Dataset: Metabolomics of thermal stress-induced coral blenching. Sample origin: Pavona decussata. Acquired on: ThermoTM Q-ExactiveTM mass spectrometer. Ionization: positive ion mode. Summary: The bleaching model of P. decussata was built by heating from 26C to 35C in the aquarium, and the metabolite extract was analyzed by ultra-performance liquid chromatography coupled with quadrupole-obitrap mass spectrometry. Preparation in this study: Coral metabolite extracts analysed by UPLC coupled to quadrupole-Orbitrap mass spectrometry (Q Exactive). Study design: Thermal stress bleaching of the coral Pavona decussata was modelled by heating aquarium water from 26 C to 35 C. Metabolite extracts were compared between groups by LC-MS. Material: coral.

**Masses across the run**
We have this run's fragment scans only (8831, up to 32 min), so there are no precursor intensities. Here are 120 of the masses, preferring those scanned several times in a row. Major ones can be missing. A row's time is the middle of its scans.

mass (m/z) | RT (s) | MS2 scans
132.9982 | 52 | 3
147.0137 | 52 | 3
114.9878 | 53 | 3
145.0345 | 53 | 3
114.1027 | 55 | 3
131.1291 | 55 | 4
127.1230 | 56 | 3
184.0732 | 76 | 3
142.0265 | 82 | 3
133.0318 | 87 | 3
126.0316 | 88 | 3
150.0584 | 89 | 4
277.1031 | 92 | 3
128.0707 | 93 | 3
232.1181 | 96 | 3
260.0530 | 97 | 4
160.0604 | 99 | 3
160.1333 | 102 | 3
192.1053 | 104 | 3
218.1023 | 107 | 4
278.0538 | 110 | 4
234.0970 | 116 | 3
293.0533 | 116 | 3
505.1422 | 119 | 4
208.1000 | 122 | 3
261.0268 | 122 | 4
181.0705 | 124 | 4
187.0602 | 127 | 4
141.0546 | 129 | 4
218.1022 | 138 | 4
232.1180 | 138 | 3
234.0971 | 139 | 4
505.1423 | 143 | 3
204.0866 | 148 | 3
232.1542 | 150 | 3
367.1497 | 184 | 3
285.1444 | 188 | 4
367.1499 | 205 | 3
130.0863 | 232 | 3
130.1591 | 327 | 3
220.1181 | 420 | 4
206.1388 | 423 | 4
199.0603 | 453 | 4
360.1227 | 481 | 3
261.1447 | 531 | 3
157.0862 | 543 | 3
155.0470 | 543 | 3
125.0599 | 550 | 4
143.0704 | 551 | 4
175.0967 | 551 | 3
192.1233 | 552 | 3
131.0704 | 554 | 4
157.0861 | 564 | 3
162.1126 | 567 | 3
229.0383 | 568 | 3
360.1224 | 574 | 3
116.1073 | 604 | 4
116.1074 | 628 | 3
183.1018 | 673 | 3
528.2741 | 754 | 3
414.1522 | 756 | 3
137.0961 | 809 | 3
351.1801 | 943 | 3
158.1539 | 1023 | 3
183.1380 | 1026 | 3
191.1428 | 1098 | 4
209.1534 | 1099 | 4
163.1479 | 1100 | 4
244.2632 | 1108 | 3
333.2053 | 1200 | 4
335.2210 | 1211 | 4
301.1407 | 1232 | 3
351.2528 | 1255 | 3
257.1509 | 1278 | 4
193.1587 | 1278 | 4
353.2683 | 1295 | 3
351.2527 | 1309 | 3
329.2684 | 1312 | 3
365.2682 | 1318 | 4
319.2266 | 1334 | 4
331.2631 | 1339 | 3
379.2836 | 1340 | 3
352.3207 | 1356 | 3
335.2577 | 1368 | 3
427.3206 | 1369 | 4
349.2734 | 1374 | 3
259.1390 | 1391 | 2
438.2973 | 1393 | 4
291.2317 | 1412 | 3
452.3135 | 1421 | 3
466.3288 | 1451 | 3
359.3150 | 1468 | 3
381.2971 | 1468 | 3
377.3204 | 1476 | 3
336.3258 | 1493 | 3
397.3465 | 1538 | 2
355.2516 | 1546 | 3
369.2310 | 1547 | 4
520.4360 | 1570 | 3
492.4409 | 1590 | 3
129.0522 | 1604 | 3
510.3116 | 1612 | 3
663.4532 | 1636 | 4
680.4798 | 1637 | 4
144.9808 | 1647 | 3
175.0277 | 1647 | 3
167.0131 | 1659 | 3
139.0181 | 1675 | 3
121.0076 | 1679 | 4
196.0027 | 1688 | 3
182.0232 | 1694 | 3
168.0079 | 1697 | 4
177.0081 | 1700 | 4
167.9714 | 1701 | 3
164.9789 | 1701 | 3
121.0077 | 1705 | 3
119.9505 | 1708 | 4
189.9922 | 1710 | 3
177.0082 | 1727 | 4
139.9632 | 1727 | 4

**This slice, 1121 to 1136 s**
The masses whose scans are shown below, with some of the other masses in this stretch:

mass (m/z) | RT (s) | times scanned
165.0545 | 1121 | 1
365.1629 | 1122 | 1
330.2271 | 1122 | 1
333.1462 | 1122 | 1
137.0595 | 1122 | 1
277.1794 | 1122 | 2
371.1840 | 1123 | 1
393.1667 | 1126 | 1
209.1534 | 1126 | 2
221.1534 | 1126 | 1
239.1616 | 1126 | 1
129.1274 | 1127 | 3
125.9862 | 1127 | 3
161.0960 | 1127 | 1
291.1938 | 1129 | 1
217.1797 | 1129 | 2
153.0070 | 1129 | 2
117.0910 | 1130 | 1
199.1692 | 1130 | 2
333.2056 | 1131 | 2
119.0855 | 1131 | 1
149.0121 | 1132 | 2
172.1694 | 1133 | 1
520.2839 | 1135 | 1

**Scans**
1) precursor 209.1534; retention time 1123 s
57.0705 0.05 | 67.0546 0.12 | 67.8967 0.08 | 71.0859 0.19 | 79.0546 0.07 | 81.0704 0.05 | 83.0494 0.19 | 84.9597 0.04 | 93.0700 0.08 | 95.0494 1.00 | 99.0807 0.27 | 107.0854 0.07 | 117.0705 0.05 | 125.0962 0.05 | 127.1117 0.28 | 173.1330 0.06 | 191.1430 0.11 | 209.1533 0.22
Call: Ion formula C13H21O2+; adduct and structure open. Estimated probability 0.99.
Assigned peaks: m/z 209.1533 precursor | m/z 191.1430 C13H19O+ (H2O lost) | m/z 173.1330 C13H17+ (2 H2O lost) | m/z 127.1117 C8H15O+ (C5H6O lost) | m/z 125.0962 C8H13O+ (C5H8O lost) | m/z 107.0854 C8H11+ (C5H10O2 lost) | m/z 99.0807 C6H11O+ (C7H10O lost) | m/z 95.0494 C6H7O+ (C7H14O lost) | m/z 93.0700 C7H9+ (C6H12O2 lost) | m/z 83.0494 C5H7O+ (C8H14O lost) | m/z 81.0704 C6H9+ (C7H12O2 lost) | m/z 79.0546 C6H7+ (C7H14O2 lost) | m/z 71.0859 C5H11+ (C8H10O2 lost) | m/z 67.0546 C5H7+ (C8H14O2 lost) | m/z 57.0705 C4H9+ (C9H12O2 lost)

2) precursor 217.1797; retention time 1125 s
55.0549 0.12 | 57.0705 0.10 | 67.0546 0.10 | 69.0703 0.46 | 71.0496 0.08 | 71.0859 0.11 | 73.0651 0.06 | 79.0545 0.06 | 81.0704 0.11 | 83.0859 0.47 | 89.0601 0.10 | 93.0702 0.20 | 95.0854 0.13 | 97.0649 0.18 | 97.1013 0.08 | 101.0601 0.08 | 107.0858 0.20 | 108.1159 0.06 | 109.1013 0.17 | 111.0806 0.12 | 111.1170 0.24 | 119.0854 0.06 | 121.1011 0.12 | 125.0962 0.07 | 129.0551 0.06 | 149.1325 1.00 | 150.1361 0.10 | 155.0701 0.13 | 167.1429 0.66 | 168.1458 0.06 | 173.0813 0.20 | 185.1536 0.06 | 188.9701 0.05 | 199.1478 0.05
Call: C12H25O3+; most likely C12H24O3 as [M+H]+. No structure assigned. Estimated probability 0.98.
Assigned peaks: m/z 185.1536 C11H21O2+ (CH4O lost) | m/z 167.1429 C11H19O+ | m/z 149.1325 C11H17+ | m/z 121.1011 C9H13+ | m/z 119.0854 C9H11+ | m/z 111.1170 C8H15+ (C4H10O3 lost) | m/z 111.0806 C7H11O+ | m/z 109.1013 C8H13+ | m/z 107.0858 C8H11+ | m/z 101.0601 C5H9O2+ (C7H16O lost) | m/z 97.1013 C7H13+ (C5H12O3 lost) | m/z 97.0649 C6H9O+ | m/z 95.0854 C7H11+ | m/z 93.0702 C7H9+ | m/z 83.0859 C6H11+ (C6H14O3 lost) | m/z 81.0704 C6H9+ | m/z 79.0545 C6H7+ | m/z 73.0651 C4H9O+ (C8H16O2 lost) | m/z 71.0859 C5H11+ (C7H14O3 lost) | m/z 71.0496 C4H7O+ (C8H18O2 lost) | m/z 69.0703 C5H9+ (C7H16O3 lost) | m/z 67.0546 C5H7+ | m/z 57.0705 C4H9+ (C8H16O3 lost) | m/z 55.0549 C4H7+ (C8H18O3 lost)

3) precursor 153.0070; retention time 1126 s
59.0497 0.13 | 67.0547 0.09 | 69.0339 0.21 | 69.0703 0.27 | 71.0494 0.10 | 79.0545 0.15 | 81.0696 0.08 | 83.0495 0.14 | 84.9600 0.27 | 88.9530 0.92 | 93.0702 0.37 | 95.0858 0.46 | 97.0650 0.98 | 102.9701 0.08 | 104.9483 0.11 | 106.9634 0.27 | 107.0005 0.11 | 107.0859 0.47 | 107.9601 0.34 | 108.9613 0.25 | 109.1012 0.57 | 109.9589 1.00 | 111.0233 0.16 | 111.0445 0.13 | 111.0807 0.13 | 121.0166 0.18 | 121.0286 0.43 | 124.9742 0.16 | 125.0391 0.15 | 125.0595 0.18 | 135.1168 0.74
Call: Losses from the precursor: CH2O2 to 107.0005.

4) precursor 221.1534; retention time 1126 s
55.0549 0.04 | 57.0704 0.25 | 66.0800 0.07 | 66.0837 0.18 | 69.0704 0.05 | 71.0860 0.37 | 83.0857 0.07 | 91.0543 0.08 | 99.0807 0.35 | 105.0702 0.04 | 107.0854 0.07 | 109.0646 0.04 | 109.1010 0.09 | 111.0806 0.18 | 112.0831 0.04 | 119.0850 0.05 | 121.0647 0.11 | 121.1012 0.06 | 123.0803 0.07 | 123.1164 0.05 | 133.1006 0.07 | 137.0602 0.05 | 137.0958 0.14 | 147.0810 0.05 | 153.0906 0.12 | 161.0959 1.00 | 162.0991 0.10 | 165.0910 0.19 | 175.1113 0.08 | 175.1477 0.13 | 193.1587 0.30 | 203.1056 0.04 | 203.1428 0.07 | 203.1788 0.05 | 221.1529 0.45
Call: Ion formula C14H21O2+; adduct and structure open. Estimated probability 1.00.
Assigned peaks: m/z 221.1529 precursor | m/z 203.1428 C14H19O+ (H2O lost) | m/z 193.1587 C13H21O+ (CO lost) | m/z 175.1477 C13H19+ (CH2O2 lost) | m/z 175.1113 C12H15O+ (C2H6O lost) | m/z 165.0910 C10H13O2+ (C4H8 lost) | m/z 161.0959 C11H13O+ (C3H8O lost) | m/z 153.0906 C9H13O2+ (C5H8 lost) | m/z 147.0810 C10H11O+ (C4H10O lost) | m/z 137.0958 C9H13O+ (C5H8O lost) | m/z 137.0602 C8H9O2+ (C6H12 lost) | m/z 133.1006 C10H13+ (C4H8O2 lost) | m/z 123.1164 C9H15+ (C5H6O2 lost) | m/z 123.0803 C8H11O+ (C6H10O lost) | m/z 121.1012 C9H13+ (C5H8O2 lost) | m/z 121.0647 C8H9O+ (C6H12O lost) | m/z 119.0850 C9H11+ (C5H10O2 lost) | m/z 111.0806 C7H11O+ (C7H10O lost) | m/z 109.1010 C8H13+ (C6H8O2 lost) | m/z 109.0646 C7H9O+ (C7H12O lost) | m/z 107.0854 C8H11+ (C6H10O2 lost) | m/z 105.0702 C8H9+ (C6H12O2 lost) | m/z 99.0807 C6H11O+ (C8H10O lost) | m/z 91.0543 C7H7+ (C7H14O2 lost) | m/z 83.0857 C6H11+ (C8H10O2 lost) | m/z 71.0860 C5H11+ (C9H10O2 lost) | m/z 69.0704 C5H9+ (C9H12O2 lost) | m/z 57.0704 C4H9+ (C10H12O2 lost) | m/z 55.0549 C4H7+ (C10H14O2 lost)

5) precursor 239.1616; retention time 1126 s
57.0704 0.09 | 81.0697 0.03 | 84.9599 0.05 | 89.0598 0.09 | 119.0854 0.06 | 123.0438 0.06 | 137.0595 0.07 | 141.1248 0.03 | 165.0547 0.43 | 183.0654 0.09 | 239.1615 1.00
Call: Comes out with scan 2, and the two masses fit one molecule, C12H24O3, as [M+H]+ there and [M+Na]+ here. That would make the ion C12H24NaO3+.

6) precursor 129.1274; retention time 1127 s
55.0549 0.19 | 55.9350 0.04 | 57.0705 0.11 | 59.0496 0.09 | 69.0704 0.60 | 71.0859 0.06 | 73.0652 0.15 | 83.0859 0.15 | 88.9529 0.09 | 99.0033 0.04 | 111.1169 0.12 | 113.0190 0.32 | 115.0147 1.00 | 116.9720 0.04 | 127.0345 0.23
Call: C8H17O+; most likely C8H16O as [M+H]+. No structure assigned. Much of the strong signal is not assigned to this ion.

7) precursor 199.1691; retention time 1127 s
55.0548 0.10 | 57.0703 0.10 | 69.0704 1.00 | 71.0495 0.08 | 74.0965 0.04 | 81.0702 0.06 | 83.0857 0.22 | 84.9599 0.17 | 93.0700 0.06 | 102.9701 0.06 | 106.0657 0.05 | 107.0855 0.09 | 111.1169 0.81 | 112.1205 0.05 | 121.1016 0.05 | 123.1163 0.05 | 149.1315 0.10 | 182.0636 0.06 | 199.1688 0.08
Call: Ion formula C12H23O2+; adduct and structure open. Estimated probability 1.00.
Assigned peaks: m/z 199.1688 precursor | m/z 123.1163 C9H15+ (C3H8O2 lost) | m/z 121.1016 C9H13+ | m/z 111.1169 C8H15+ (C4H8O2 lost) | m/z 107.0855 C8H11+ | m/z 93.0700 C7H9+ | m/z 83.0857 C6H11+ (C6H12O2 lost) | m/z 81.0702 C6H9+ (C6H14O2 lost) | m/z 71.0495 C4H7O+ (C8H16O lost) | m/z 69.0704 C5H9+ (C7H14O2 lost) | m/z 57.0703 C4H9+ (C8H14O2 lost) | m/z 55.0548 C4H7+ (C8H16O2 lost)
Candidates, with the chance of each: CC(C)C(=O)OCC(C)(C)C(O)C(C)C as [M+H-H2O]+, p=0.16 | (1-hydroxy-2,2,4-trimethylpentan-3-yl) 2-methylpropanoate, CC(C)C(=O)OC(C(C)C)C(C)(C)CO as [M+H-H2O]+, p=0.07 | [(Z)-oct-5-enyl] 2-methylpropanoate, CCC=CCCCCOC(=O)C(C)C as [M+H]+, p=0.04 | something else, p=0.73

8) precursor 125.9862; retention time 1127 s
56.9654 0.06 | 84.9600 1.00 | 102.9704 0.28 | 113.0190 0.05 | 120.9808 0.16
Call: Likely calcium adduct ion: CaC3H4NO2+. Estimated probability 0.65.

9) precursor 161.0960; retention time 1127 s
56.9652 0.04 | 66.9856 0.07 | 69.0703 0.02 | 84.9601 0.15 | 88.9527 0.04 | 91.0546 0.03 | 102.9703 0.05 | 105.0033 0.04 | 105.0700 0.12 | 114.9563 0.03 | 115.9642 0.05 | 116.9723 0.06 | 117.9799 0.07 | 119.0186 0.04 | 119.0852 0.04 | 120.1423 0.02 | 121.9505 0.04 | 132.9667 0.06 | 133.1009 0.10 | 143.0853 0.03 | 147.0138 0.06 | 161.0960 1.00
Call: Ion formula probably C11H13O+.

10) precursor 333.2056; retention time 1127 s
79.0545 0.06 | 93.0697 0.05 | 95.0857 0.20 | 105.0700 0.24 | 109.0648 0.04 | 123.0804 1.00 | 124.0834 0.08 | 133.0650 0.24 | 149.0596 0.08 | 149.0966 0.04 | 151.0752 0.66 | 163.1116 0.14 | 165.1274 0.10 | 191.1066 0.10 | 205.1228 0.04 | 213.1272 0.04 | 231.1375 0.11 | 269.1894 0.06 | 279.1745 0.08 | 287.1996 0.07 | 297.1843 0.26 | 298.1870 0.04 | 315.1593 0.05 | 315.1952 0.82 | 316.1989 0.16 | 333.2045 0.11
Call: Ion formula C20H29O4+; adduct and structure open. Estimated probability 1.00.
Assigned peaks: m/z 333.2045 precursor | m/z 315.1952 C20H27O3+ (H2O lost) | m/z 297.1843 C20H25O2+ (2 H2O lost) | m/z 279.1745 C20H23O+ (3 H2O lost) | m/z 269.1894 C19H25O+ (CH2O2 + H2O lost) | m/z 231.1375 C15H19O2+ (C5H10O2 lost) | m/z 213.1272 C15H17O+ (C5H12O3 lost) | m/z 205.1228 C13H17O2+ (C7H12O2 lost) | m/z 191.1066 C12H15O2+ (C8H14O2 lost) | m/z 165.1274 C11H17O+ (C9H12O3 lost) | m/z 163.1116 C11H15O+ (C9H14O3 lost) | m/z 151.0752 C9H11O2+ (C11H18O2 lost) | m/z 149.0966 C10H13O+ (C10H16O3 lost) | m/z 149.0596 C9H9O2+ (C11H20O2 lost) | m/z 133.0650 C9H9O+ | m/z 123.0804 C8H11O+ | m/z 109.0648 C7H9O+ | m/z 105.0700 C8H9+ | m/z 95.0857 C7H11+ | m/z 93.0697 C7H9+ | m/z 79.0545 C6H7+

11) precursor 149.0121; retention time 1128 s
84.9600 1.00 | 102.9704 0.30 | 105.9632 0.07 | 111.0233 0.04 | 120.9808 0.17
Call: Likely calcium adduct ion: CaC3H9O4+. Estimated probability 0.72.

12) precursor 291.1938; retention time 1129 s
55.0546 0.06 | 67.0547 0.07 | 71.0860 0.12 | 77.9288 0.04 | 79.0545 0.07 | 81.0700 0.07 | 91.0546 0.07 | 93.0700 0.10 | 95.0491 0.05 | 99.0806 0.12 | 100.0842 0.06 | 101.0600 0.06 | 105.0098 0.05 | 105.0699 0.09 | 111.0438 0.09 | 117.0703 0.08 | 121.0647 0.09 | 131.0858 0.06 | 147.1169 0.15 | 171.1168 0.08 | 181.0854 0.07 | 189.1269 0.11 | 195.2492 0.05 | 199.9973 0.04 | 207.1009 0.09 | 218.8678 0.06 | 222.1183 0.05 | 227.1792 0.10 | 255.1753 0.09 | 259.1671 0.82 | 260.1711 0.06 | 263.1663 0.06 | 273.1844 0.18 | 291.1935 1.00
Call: Losses from the precursor: H2O to 273.1844, CH4O to 259.1671, CH2O2 + H2O to 227.1792. Low-mass fragments fit 171.1168 C13H15+, 147.1169 C11H15+, 121.0647 C8H9O+, 105.0699 C8H9+, 101.0600 C5H9O2+, 99.0806 C6H11O+, 95.0491 C6H7O+, 93.0700 C7H9+, 91.0546 C7H7+, 81.0700 C6H9+, 79.0545 C6H7+, 71.0860 C5H11+, 67.0547 C5H7+, 55.0546 C4H7+.

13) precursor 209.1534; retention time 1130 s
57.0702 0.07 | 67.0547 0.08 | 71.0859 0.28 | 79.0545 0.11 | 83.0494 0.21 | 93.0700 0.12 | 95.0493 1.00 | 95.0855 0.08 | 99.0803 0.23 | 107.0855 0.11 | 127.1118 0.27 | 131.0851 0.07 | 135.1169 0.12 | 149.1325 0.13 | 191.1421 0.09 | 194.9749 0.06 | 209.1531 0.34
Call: Ion formula C13H21O2+; adduct and structure open. Estimated probability 0.99.
Assigned peaks: m/z 209.1531 precursor | m/z 149.1325 C11H17+ (C2H4O2 lost) | m/z 135.1169 C10H15+ (C3H6O2 lost) | m/z 131.0851 C10H11+ | m/z 127.1118 C8H15O+ (C5H6O lost) | m/z 107.0855 C8H11+ (C5H10O2 lost) | m/z 99.0803 C6H11O+ (C7H10O lost) | m/z 95.0855 C7H11+ (C6H10O2 lost) | m/z 95.0493 C6H7O+ (C7H14O lost) | m/z 93.0700 C7H9+ (C6H12O2 lost) | m/z 83.0494 C5H7O+ (C8H14O lost) | m/z 79.0545 C6H7+ (C7H14O2 lost) | m/z 71.0859 C5H11+ (C8H10O2 lost) | m/z 67.0547 C5H7+ (C8H14O2 lost) | m/z 57.0702 C4H9+ (C9H12O2 lost)

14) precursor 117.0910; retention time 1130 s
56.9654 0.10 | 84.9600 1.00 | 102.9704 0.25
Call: Ion formula probably C6H13O2+. Much of the strong signal is not assigned to this ion.

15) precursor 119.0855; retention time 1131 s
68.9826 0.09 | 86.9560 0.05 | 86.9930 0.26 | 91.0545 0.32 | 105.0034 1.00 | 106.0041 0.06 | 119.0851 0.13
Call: Ion formula C9H11+; adduct and structure open. Possibly formed in the source. Much of the strong signal is not assigned to this ion.

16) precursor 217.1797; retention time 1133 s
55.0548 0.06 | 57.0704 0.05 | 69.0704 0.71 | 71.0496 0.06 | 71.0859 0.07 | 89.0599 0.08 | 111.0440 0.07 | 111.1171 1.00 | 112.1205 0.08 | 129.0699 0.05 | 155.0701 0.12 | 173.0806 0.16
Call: C12H25O3+; most likely C12H24O3 as [M+H]+. No structure assigned. Estimated probability 0.95.
Assigned peaks: m/z 111.1171 C8H15+ (C4H10O3 lost) | m/z 71.0859 C5H11+ (C7H14O3 lost) | m/z 71.0496 C4H7O+ (C8H18O2 lost) | m/z 69.0704 C5H9+ (C7H16O3 lost) | m/z 57.0704 C4H9+ (C8H16O3 lost) | m/z 55.0548 C4H7+ (C8H18O3 lost)
Candidates for C12H24O3 [M+H]+, with the chance of each: CC(C)C(=O)OCC(C)(C)C(O)C(C)C, p=0.19 | (1-hydroxy-2,2,4-trimethylpentan-3-yl) 2-methylpropanoate, CC(C)C(=O)OC(C(C)C)C(C)(C)CO, p=0.05 | something else, p=0.76

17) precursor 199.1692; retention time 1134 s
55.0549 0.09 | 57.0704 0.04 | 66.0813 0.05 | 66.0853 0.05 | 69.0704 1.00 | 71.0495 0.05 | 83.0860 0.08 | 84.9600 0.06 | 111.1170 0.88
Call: Ion formula C12H23O2+; adduct and structure open. Estimated probability 1.00.
Assigned peaks: m/z 111.1170 C8H15+ (C4H8O2 lost) | m/z 83.0860 C6H11+ (C6H12O2 lost) | m/z 71.0495 C4H7O+ (C8H16O lost) | m/z 69.0704 C5H9+ (C7H14O2 lost) | m/z 57.0704 C4H9+ (C8H14O2 lost) | m/z 55.0549 C4H7+ (C8H16O2 lost)
Candidates, with the chance of each: CC(C)C(=O)OCC(C)(C)C(O)C(C)C as [M+H-H2O]+, p=0.16 | (1-hydroxy-2,2,4-trimethylpentan-3-yl) 2-methylpropanoate, CC(C)C(=O)OC(C(C)C)C(C)(C)CO as [M+H-H2O]+, p=0.07 | [(Z)-oct-5-enyl] 2-methylpropanoate, CCC=CCCCCOC(=O)C(C)C as [M+H]+, p=0.04 | something else, p=0.73

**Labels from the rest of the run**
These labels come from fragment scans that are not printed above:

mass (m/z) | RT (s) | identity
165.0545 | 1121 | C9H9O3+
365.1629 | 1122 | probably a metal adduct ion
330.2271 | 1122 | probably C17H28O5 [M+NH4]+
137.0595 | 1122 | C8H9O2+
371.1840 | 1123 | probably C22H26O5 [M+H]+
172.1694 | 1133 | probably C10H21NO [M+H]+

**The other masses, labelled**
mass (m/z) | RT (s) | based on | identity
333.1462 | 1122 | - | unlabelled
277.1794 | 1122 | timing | probably [M+H-2H2O]+ of the molecule that gives 330.2271 (C17H28O5)
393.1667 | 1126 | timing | probably [M+Na]+ of the molecule that gives 371.1840 (C22H26O5)
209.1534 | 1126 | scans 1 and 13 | C13H21O2+
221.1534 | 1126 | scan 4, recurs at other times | C14H21O2+ (perhaps background, or a peak's tail)
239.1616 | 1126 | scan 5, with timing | probably [M+Na]+ of the molecule that gives 217.1797 (C12H24O3)
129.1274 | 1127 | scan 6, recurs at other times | probably C8H16O [M+H]+ (the spectrum may be mixed) (perhaps background, or a peak's tail)
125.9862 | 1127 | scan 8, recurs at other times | probably a calcium adduct ion (perhaps background, or a peak's tail)
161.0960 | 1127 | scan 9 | tentatively C11H13O+
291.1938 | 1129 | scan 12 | unlabelled
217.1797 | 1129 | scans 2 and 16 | probably C12H24O3 [M+H]+
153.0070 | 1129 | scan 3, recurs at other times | unlabelled (perhaps background, or a peak's tail)
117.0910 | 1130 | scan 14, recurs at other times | tentatively C6H13O2+ (the spectrum may be mixed) (perhaps background, or a peak's tail)
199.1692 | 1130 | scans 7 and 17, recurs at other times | C12H23O2+ (perhaps background, or a peak's tail)
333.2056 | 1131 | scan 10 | C20H29O4+
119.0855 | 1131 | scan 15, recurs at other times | probably C9H11+ (the spectrum may be mixed) (perhaps background, or a peak's tail)
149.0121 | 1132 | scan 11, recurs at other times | probably a calcium adduct ion (perhaps background, or a peak's tail)
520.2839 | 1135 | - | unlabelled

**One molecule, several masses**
- At 1122 s, 2 masses probably come from one molecule, C17H28O5: 330.2271 [M+NH4]+ and 277.1794 [M+H-2H2O]+.
- At 1123 s, 2 masses probably come from one molecule, C22H26O5: 371.1840 [M+H]+ and 393.1667 [M+Na]+.
- At 1129 s, 2 masses probably come from one molecule, C12H24O3: 217.1797 [M+H]+ and 239.1616 [M+Na]+.